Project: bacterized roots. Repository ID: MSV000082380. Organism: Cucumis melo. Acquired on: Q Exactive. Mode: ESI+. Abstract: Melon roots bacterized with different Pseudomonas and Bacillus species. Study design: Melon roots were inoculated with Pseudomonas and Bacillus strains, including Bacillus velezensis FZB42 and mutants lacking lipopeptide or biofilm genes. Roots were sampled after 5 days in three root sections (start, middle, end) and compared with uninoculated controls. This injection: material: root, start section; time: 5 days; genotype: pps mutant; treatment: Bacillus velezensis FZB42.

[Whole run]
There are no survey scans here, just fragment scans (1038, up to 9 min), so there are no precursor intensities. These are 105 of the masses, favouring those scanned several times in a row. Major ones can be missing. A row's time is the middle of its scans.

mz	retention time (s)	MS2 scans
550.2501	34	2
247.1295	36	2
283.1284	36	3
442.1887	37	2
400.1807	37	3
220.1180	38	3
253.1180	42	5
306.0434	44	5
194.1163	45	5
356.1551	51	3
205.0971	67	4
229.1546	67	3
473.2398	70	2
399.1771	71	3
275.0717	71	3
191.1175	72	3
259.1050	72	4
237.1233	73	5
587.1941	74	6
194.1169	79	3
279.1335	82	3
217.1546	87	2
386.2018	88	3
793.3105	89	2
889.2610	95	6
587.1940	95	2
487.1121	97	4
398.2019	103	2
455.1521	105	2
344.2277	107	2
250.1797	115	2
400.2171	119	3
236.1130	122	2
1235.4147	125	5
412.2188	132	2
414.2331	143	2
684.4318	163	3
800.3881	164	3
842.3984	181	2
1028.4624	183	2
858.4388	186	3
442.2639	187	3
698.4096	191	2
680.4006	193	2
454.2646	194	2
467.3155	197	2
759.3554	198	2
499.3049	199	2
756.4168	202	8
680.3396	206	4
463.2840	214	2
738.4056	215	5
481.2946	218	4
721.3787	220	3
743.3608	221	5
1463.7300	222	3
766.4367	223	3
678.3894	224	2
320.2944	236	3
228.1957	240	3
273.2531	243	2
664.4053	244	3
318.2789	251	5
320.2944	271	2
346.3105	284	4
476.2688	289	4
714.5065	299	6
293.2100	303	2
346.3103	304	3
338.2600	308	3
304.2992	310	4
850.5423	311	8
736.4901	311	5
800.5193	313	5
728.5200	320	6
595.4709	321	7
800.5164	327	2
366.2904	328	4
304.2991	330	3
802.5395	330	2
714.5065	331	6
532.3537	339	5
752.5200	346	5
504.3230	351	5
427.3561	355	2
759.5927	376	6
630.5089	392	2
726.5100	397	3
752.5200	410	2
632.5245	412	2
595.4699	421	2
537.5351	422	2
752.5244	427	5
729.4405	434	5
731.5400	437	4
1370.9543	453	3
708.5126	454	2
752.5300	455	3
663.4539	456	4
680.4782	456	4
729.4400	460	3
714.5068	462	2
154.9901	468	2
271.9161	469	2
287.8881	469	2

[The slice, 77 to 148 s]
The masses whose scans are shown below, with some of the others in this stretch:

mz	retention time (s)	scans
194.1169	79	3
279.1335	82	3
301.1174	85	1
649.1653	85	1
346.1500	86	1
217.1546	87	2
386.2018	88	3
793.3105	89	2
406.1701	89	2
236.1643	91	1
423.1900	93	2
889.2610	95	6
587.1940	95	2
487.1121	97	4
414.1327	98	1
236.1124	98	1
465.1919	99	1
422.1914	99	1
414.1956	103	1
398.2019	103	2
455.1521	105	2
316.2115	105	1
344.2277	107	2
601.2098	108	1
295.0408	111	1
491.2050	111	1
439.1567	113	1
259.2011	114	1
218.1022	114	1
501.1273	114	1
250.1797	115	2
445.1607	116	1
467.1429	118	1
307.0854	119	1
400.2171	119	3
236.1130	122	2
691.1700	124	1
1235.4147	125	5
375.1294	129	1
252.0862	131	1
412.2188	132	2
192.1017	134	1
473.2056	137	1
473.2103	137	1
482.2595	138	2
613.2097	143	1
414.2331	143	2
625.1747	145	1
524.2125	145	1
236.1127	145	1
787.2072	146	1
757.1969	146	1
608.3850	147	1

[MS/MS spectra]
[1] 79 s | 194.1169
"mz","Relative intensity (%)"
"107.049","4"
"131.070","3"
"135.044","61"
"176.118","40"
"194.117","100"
Tentative composition C11H16NO2+. (p = 0.61).
Assigned peaks: m/z 107.049 C7H7O+ | m/z 135.044 C8H7O2+ | m/z 194.117 precursor

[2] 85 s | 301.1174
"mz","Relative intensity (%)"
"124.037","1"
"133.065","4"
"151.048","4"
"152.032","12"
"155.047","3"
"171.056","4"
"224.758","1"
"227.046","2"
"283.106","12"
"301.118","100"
Mass differences fit H2O to 283.106. No confident formula. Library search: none. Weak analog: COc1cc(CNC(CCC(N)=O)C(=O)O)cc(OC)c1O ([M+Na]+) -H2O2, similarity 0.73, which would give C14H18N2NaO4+.

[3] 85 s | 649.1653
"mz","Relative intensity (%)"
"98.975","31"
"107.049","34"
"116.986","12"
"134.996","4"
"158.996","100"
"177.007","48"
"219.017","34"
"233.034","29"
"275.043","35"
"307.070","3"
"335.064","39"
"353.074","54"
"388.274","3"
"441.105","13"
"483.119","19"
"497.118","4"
Formula candidates: C23H39O17P2+, score 0.51. Under C23H39O17P2+: peaks explained: 483.119 C18H29O11P2+, 441.105 C16H27O10P2+, 353.074 C9H23O10P2+, 335.064 C9H21O9P2+, 275.043 C7H17O7P2+, 233.034 C5H15O6P2+, 219.017 C4H13O6P2+, 177.007 C2H11O5P2+, 158.996 C2H9O4P2+, 116.986 H7O3P2+, 107.049 C7H7O+. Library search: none.

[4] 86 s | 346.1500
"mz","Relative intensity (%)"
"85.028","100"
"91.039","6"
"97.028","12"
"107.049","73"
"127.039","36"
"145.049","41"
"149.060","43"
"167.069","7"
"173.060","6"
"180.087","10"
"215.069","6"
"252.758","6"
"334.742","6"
Tentatively O=C(O)CCc1ccc(OC2OC(CO)C(O)C(O)C2O)cc1 or a related isomer (C15H20O8, [M+NH4]+). (p = 0.59).
Assigned peaks: m/z 85.028 C4H5O2+ | m/z 91.039 C3H7O3+ | m/z 97.028 C5H5O2+ | m/z 107.049 C7H7O+ | m/z 127.039 C6H7O3+ | m/z 145.049 C6H9O4+ | m/z 149.060 C9H9O2+ | m/z 167.069 C9H11O3+ | m/z 173.060 C11H9O2+ | m/z 180.087 C6H14NO5+ | m/z 215.069 C13H11O3+

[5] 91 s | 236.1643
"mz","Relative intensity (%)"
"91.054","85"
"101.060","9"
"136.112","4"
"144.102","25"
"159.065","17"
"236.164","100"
Likely formula C14H22NO2 ([M]+, ion C14H22NO2+). (p = 0.71).
Assigned peaks: m/z 91.054 C7H7+ | m/z 101.060 C5H9O2+ | m/z 136.112 C9H14N+ | m/z 144.102 C7H14NO2+ | m/z 236.164 precursor
Candidates for C14H22NO2 [M]+, with the chance of each: C[N+](C)(CCCCC(=O)O)Cc1ccccc1 (in silico) 0.17 | something else 0.83

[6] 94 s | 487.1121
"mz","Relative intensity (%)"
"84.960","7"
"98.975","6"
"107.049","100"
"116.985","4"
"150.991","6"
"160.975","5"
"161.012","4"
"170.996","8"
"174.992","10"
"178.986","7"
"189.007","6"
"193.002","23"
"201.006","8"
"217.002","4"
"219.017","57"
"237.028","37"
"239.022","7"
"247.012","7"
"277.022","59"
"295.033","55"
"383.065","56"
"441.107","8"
Fragments with one fitting formula: 107.049 C7H7O+. Formula candidates: C18H23N4O10S+, score 0.35. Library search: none.

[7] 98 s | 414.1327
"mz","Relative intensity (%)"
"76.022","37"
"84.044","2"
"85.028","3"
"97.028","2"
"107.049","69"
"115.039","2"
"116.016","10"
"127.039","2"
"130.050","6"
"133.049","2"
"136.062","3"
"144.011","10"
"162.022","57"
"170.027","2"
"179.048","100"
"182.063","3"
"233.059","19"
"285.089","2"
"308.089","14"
Tentatively S-(4-Hydroxybenzyl)glutathione, NC(CCC(=O)NC(CSCc1ccc(O)cc1)C(=O)NCC(=O)O)C(=O)O or a related isomer (C17H23N3O7S, [M+H]+). (p = 0.65). Likely class: Carboxylic acids and derivatives.
Assigned peaks: m/z 76.022 C2H6NS+ | m/z 107.049 C7H7O+ | m/z 116.016 C4H6NOS+ | m/z 130.050 C5H8NO3+ | m/z 144.011 C5H6NO2S+ | m/z 162.022 C5H8NO3S+ | m/z 308.089 C10H18N3O6S+
Candidates for C17H23N3O7S [M+H]+, with the chance of each: S-(4-Hydroxybenzyl)glutathione, NC(CCC(=O)NC(CSCc1ccc(O)cc1)C(=O)NCC(=O)O)C(=O)O 0.17 | NC(CCC(=O)NC(CSCc1ccccc1O)C(=O)NCC(=O)O)C(=O)O 0.03 | something else 0.80

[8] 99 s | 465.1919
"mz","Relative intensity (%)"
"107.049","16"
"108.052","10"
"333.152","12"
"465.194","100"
Tentative composition C18H34NaO12+. This ion alone may not settle the call. (p = 0.70).
Assigned peaks: m/z 107.049 C7H7O+ | m/z 333.152 C13H26NaO8+ | m/z 465.194 precursor

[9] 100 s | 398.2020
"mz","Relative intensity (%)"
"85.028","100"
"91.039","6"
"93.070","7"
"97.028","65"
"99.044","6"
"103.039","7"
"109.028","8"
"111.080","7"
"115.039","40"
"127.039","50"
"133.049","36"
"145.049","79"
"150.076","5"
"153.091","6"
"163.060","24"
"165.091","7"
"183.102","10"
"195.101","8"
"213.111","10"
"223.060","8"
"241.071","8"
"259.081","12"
Tentatively C=C(C)CCOC1OC(COC2OCC(O)C(O)C2O)C(O)C(O)C1O or a related isomer (C16H28O10, [M+NH4]+). (p = 0.52).
Assigned peaks: m/z 85.028 C4H5O2+ | m/z 91.039 C3H7O3+ | m/z 93.070 C7H9+ | m/z 97.028 C5H5O2+ | m/z 99.044 C5H7O2+ | m/z 103.039 C4H7O3+ | m/z 109.028 C6H5O2+ | m/z 111.080 C7H11O+ | m/z 115.039 C5H7O3+ | m/z 127.039 C6H7O3+ | m/z 133.049 C5H9O4+ | m/z 145.049 C6H9O4+ | m/z 150.076 C5H12NO4+ | m/z 153.091 C9H13O2+ | m/z 163.060 C6H11O5+ | m/z 165.091 C10H13O2+ | m/z 183.102 C10H15O3+ | m/z 195.101 C11H15O3+ | m/z 213.111 C11H17O4+
Candidates for C16H28O10 [M+NH4]+, with the chance of each: C=C(C)CCOC1OC(COC2OCC(O)C(O)C2O)C(O)C(O)C1O 0.08 | C=C(C)CCOC1OC(COC2OC(CO)C(O)C2O)C(O)C(O)C1O 0.05 | CCC=CCOC1OC(COC2OCC(O)C(O)C2O)C(O)C(O)C1O 0.05 | something else 0.82

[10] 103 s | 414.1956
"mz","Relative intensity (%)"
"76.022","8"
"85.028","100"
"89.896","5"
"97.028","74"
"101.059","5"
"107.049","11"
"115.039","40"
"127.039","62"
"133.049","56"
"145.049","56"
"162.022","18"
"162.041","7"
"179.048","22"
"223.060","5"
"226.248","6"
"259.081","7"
Likely formula C16H28O11 ([M+NH4]+, ion C16H32NO11+). (p = 0.86).
Assigned peaks: m/z 85.028 C4H5O2+ | m/z 97.028 C5H5O2+ | m/z 101.059 C5H9O2+ | m/z 107.049 C7H7O+ | m/z 115.039 C5H7O3+ | m/z 127.039 C6H7O3+ | m/z 133.049 C5H9O4+ | m/z 145.049 C6H9O4+ | m/z 179.048 C13H7O+ | m/z 223.060 C11H11O5+

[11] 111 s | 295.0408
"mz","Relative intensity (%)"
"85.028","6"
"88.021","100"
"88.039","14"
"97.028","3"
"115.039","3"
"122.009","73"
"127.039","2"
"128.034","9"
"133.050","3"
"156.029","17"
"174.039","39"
Tentative composition C9H15N2O5S2+. This ion alone may not settle the call. (p = 0.69).
Assigned peaks: m/z 85.028 C4H5O2+ | m/z 88.021 C3H6NS+ | m/z 88.039 C3H6NO2+ | m/z 128.034 C5H6NO3+ | m/z 156.029 C6H6NO4+

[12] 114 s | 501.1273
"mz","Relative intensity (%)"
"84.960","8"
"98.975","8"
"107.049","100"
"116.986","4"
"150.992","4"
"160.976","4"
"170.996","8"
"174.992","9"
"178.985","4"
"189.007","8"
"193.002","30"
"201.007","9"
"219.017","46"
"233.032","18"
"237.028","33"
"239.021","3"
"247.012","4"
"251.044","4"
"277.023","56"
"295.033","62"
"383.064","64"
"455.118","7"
Reads as metal adduct ion. (p = 0.53)

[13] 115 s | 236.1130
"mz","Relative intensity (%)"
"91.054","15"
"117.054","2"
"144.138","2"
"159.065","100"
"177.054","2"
Likely triacetin, CC(=O)OCC(COC(C)=O)OC(C)=O (C9H14O6, [M+NH4]+). (p = 0.88).
Assigned peaks: m/z 91.054 C7H7+ | m/z 159.065 C7H11O4+
Candidates for C9H14O6 [M+NH4]+, with the chance of each: triacetin, CC(=O)OCC(COC(C)=O)OC(C)=O 0.88 | 1,1-diacetyloxypropan-2-yl acetate, CC(=O)OC(C)C(OC(C)=O)OC(C)=O 0.04 | something else 0.08

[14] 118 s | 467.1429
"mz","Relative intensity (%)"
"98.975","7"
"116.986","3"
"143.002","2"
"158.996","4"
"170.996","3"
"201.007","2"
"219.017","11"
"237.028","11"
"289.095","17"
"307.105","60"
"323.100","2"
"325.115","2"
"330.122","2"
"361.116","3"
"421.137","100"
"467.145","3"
Reads as metal adduct ion. (p = 0.72)

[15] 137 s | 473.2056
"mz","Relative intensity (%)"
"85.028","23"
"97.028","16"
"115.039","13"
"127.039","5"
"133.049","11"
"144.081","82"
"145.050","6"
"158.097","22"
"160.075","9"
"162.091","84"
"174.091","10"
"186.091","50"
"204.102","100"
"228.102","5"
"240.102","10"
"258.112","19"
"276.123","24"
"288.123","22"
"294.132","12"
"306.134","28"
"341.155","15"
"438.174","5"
Fragments with one fitting formula: 158.097 C11H12N+, 144.081 C10H10N+, 127.039 C6H7O3+, 115.039 C5H7O3+, 97.028 C5H5O2+, 85.028 C4H5O2+. Formula candidates: C20H33N4O7S+, score 0.10. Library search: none.

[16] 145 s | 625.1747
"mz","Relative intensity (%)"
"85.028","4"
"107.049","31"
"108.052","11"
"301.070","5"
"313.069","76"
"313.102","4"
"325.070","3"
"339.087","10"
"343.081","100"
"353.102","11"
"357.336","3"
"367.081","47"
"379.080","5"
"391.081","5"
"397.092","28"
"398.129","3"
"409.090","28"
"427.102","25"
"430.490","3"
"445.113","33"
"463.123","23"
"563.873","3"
Ion formula C28H33O16+; adduct and structure open. (p = 1.00).
Assigned peaks: m/z 107.049 C7H7O+ | m/z 301.070 C16H13O6+ | m/z 313.069 C17H13O6+ | m/z 313.102 C25H13+ | m/z 339.087 C19H15O6+ | m/z 343.081 C18H15O7+ | m/z 353.102 C20H17O6+ | m/z 367.081 C20H15O7+ | m/z 397.092 C21H17O8+ | m/z 427.102 C22H19O9+ | m/z 445.113 C22H21O10+ | m/z 463.123 C22H23O11+

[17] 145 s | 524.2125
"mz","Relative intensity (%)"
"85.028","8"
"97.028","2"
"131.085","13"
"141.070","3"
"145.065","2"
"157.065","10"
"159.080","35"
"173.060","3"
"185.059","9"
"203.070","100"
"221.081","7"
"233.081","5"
Likely formula C25H30O11 ([M+NH4]+, ion C25H34NO11+). (p = 0.99).
Assigned peaks: m/z 85.028 C4H5O2+ | m/z 131.085 C10H11+ | m/z 157.065 C11H9O+ | m/z 159.080 C11H11O+ | m/z 185.059 C12H9O2+ | m/z 203.070 C12H11O3+ | m/z 221.081 C12H13O4+ | m/z 233.081 C13H13O4+

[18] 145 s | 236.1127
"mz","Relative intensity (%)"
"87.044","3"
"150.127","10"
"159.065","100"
Tentatively triacetin, CC(=O)OCC(COC(C)=O)OC(C)=O (C9H14O6, [M+NH4]+). (p = 0.56).
Assigned peaks: m/z 159.065 C7H11O4+
Candidates for C9H14O6 [M+NH4]+, with the chance of each: triacetin, CC(=O)OCC(COC(C)=O)OC(C)=O 0.56 | something else 0.44

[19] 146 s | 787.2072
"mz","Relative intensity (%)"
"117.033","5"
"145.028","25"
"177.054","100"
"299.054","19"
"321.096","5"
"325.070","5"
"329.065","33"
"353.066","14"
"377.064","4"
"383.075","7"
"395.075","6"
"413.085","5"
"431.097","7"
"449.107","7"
COc1cc(C=CC(=O)OCC2OC(OC3C(c4c(O)cc5oc(-c6ccc(O)c(O)c6)cc(=O)c5c4O)OC(CO)C(O)C3O)C(O)C(O)C2O)ccc1O or a close isomer (C37H38O19, [M+H]+). (p = 0.99).
Assigned peaks: m/z 117.033 C8H5O+ | m/z 145.028 C9H5O2+ | m/z 177.054 C10H9O3+ | m/z 299.054 C16H11O6+ | m/z 321.096 C16H17O7+ | m/z 325.070 C18H13O6+ | m/z 329.065 C17H13O7+ | m/z 353.066 C19H13O7+ | m/z 383.075 C20H15O8+ | m/z 395.075 C21H15O8+ | m/z 413.085 C21H17O9+ | m/z 431.097 C21H19O10+ | m/z 449.107 C21H21O11+
Candidates for C37H38O19 [M+H]+, with the chance of each: COc1cc(C=CC(=O)OCC2OC(OC3C(c4c(O)cc5oc(-c6ccc(O)c(O)c6)cc(=O)c5c4O)OC(CO)C(O)C3O)C(O)C(O)C2O)ccc1O 0.19 | 7-O-(6-feruoylglucosyl)isoorientin, COc1cc(C=CC(=O)OCC2OC(Oc3cc4oc(-c5ccc(O)c(O)c5)cc(=O)c4c(O)c3C3OC(CO)C(O)C(O)C3O)C(O)C(O)C2O)ccc1O 0.08 | something else 0.73

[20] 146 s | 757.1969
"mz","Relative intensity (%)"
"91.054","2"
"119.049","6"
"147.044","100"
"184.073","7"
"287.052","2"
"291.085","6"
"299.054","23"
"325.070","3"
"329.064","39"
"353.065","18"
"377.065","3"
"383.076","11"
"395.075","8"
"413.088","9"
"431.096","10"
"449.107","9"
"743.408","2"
Isoorientin 2''-[p-coumaroyl-(->6)-glucoside], O=C(C=Cc1ccc(O)cc1)OCC1OC(OC2C(c3c(O)cc4oc(-c5ccc(O)c(O)c5)cc(=O)c4c3O)OC(CO)C(O)C2O)C(O)C(O)C1O or a close isomer (C36H36O18, [M+H]+). (p = 0.98).
Assigned peaks: m/z 119.049 C8H7O+ | m/z 147.044 C9H7O2+ | m/z 291.085 C15H15O6+ | m/z 299.054 C16H11O6+ | m/z 329.064 C17H13O7+ | m/z 353.065 C19H13O7+ | m/z 383.076 C20H15O8+ | m/z 395.075 C21H15O8+ | m/z 431.096 C21H19O10+ | m/z 449.107 C21H21O11+
Candidates for C36H36O18 [M+H]+, with the chance of each: Isoorientin 2''-[p-coumaroyl-(->6)-glucoside], O=C(C=Cc1ccc(O)cc1)OCC1OC(OC2C(c3c(O)cc4oc(-c5ccc(O)c(O)c5)cc(=O)c4c3O)OC(CO)C(O)C2O)C(O)C(O)C1O 0.10 | O=C(C=Cc1ccc(O)cc1)OCC1OC(Oc2cc3oc(-c4ccc(O)c(O)c4)cc(=O)c3c(O)c2C2OC(CO)C(O)C(O)C2O)C(O)C(O)C1O (in silico) 0.07 | something else 0.83

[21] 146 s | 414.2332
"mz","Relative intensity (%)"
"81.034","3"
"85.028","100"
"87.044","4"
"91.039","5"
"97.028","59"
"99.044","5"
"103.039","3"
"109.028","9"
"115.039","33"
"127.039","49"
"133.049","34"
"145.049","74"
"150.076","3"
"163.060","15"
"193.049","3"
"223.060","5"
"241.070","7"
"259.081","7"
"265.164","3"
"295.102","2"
Likely formula C17H32O10 ([M+NH4]+, ion C17H36NO10+). (p = 1.00).
Assigned peaks: m/z 85.028 C4H5O2+ | m/z 87.044 C4H7O2+ | m/z 91.039 C3H7O3+ | m/z 97.028 C5H5O2+ | m/z 99.044 C5H7O2+ | m/z 109.028 C6H5O2+ | m/z 115.039 C5H7O3+ | m/z 127.039 C6H7O3+ | m/z 133.049 C5H9O4+ | m/z 145.049 C6H9O4+ | m/z 163.060 C6H11O5+ | m/z 223.060 C11H11O5+
Candidates for C17H32O10 [M+NH4]+, with the chance of each: hexyl 6-O-pentopyranosylhexopyranoside, CCCCCCOC1OC(COC2OCC(O)C(O)C2O)C(O)C(O)C1O 0.42 | 1-Hexanol arabinosylglucoside, CCCCCCOC1OC(COC2OC(CO)C(O)C2O)C(O)C(O)C1O 0.09 | something else 0.49

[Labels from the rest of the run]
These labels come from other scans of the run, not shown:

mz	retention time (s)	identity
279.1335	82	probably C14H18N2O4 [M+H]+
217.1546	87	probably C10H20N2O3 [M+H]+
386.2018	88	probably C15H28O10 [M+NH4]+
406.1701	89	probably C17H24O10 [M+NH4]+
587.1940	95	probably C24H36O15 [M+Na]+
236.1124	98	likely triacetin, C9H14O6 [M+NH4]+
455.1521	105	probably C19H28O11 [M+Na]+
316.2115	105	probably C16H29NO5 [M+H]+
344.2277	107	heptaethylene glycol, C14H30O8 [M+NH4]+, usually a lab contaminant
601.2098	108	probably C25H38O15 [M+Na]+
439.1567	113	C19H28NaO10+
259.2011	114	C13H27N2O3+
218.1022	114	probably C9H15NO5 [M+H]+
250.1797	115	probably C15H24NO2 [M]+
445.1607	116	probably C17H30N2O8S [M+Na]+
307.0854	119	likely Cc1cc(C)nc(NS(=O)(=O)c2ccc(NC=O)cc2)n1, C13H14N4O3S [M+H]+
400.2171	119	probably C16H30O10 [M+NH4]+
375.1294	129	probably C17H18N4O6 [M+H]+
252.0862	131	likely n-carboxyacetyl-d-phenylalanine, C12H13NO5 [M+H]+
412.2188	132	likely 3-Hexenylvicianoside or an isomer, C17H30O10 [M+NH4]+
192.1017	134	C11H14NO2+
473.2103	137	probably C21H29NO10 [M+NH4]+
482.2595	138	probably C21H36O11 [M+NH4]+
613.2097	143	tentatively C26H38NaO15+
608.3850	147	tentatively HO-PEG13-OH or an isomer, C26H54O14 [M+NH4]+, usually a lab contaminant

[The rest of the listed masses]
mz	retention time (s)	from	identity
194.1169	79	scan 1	tentatively C11H16NO2+
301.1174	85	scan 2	no label
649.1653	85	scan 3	no label
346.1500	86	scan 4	tentatively O=C(O)CCc1ccc(OC2OC(CO)C(O)C(O)C2O)cc1 or an isomer, C15H20O8 [M+NH4]+
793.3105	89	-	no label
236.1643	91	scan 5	probably C14H22NO2 [M]+
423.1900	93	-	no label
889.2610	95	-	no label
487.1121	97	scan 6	no label
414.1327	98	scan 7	tentatively S-(4-Hydroxybenzyl)glutathione or an isomer, C17H23N3O7S [M+H]+
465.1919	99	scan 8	tentatively C18H34NaO12+
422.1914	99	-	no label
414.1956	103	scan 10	probably C16H28O11 [M+NH4]+
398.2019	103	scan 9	tentatively C=C(C)CCOC1OC(COC2OCC(O)C(O)C2O)C(O)C(O)C1O or an isomer, C16H28O10 [M+NH4]+
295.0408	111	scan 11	tentatively C9H15N2O5S2+
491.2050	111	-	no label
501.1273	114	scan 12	probably a metal adduct ion
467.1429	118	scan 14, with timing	probably [M+2Na-H]+ of the molecule that gives 445.1607 (C17H30N2O8S)
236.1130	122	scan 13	likely triacetin, C9H14O6 [M+NH4]+
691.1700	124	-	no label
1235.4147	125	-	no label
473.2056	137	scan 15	no label
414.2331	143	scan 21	probably C17H32O10 [M+NH4]+
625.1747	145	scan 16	C28H33O16+
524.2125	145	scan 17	probably C25H30O11 [M+NH4]+
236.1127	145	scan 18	tentatively triacetin, C9H14O6 [M+NH4]+
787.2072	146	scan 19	COc1cc(C=CC(=O)OCC2OC(OC3C(c4c(O)cc5oc(-c6ccc(O)c(O)c6)cc(=O)c5c4O)OC(CO)C(O)C3O)C(O)C(O)C2O)ccc1O or an isomer, C37H38O19 [M+H]+
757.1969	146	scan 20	Isoorientin 2''-[p-coumaroyl-(->6)-glucoside] or an isomer, C36H36O18 [M+H]+

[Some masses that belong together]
- At 116 s, 2 masses probably come from one molecule, C17H30N2O8S: 445.1607 [M+Na]+ and 467.1429 [M+2Na-H]+.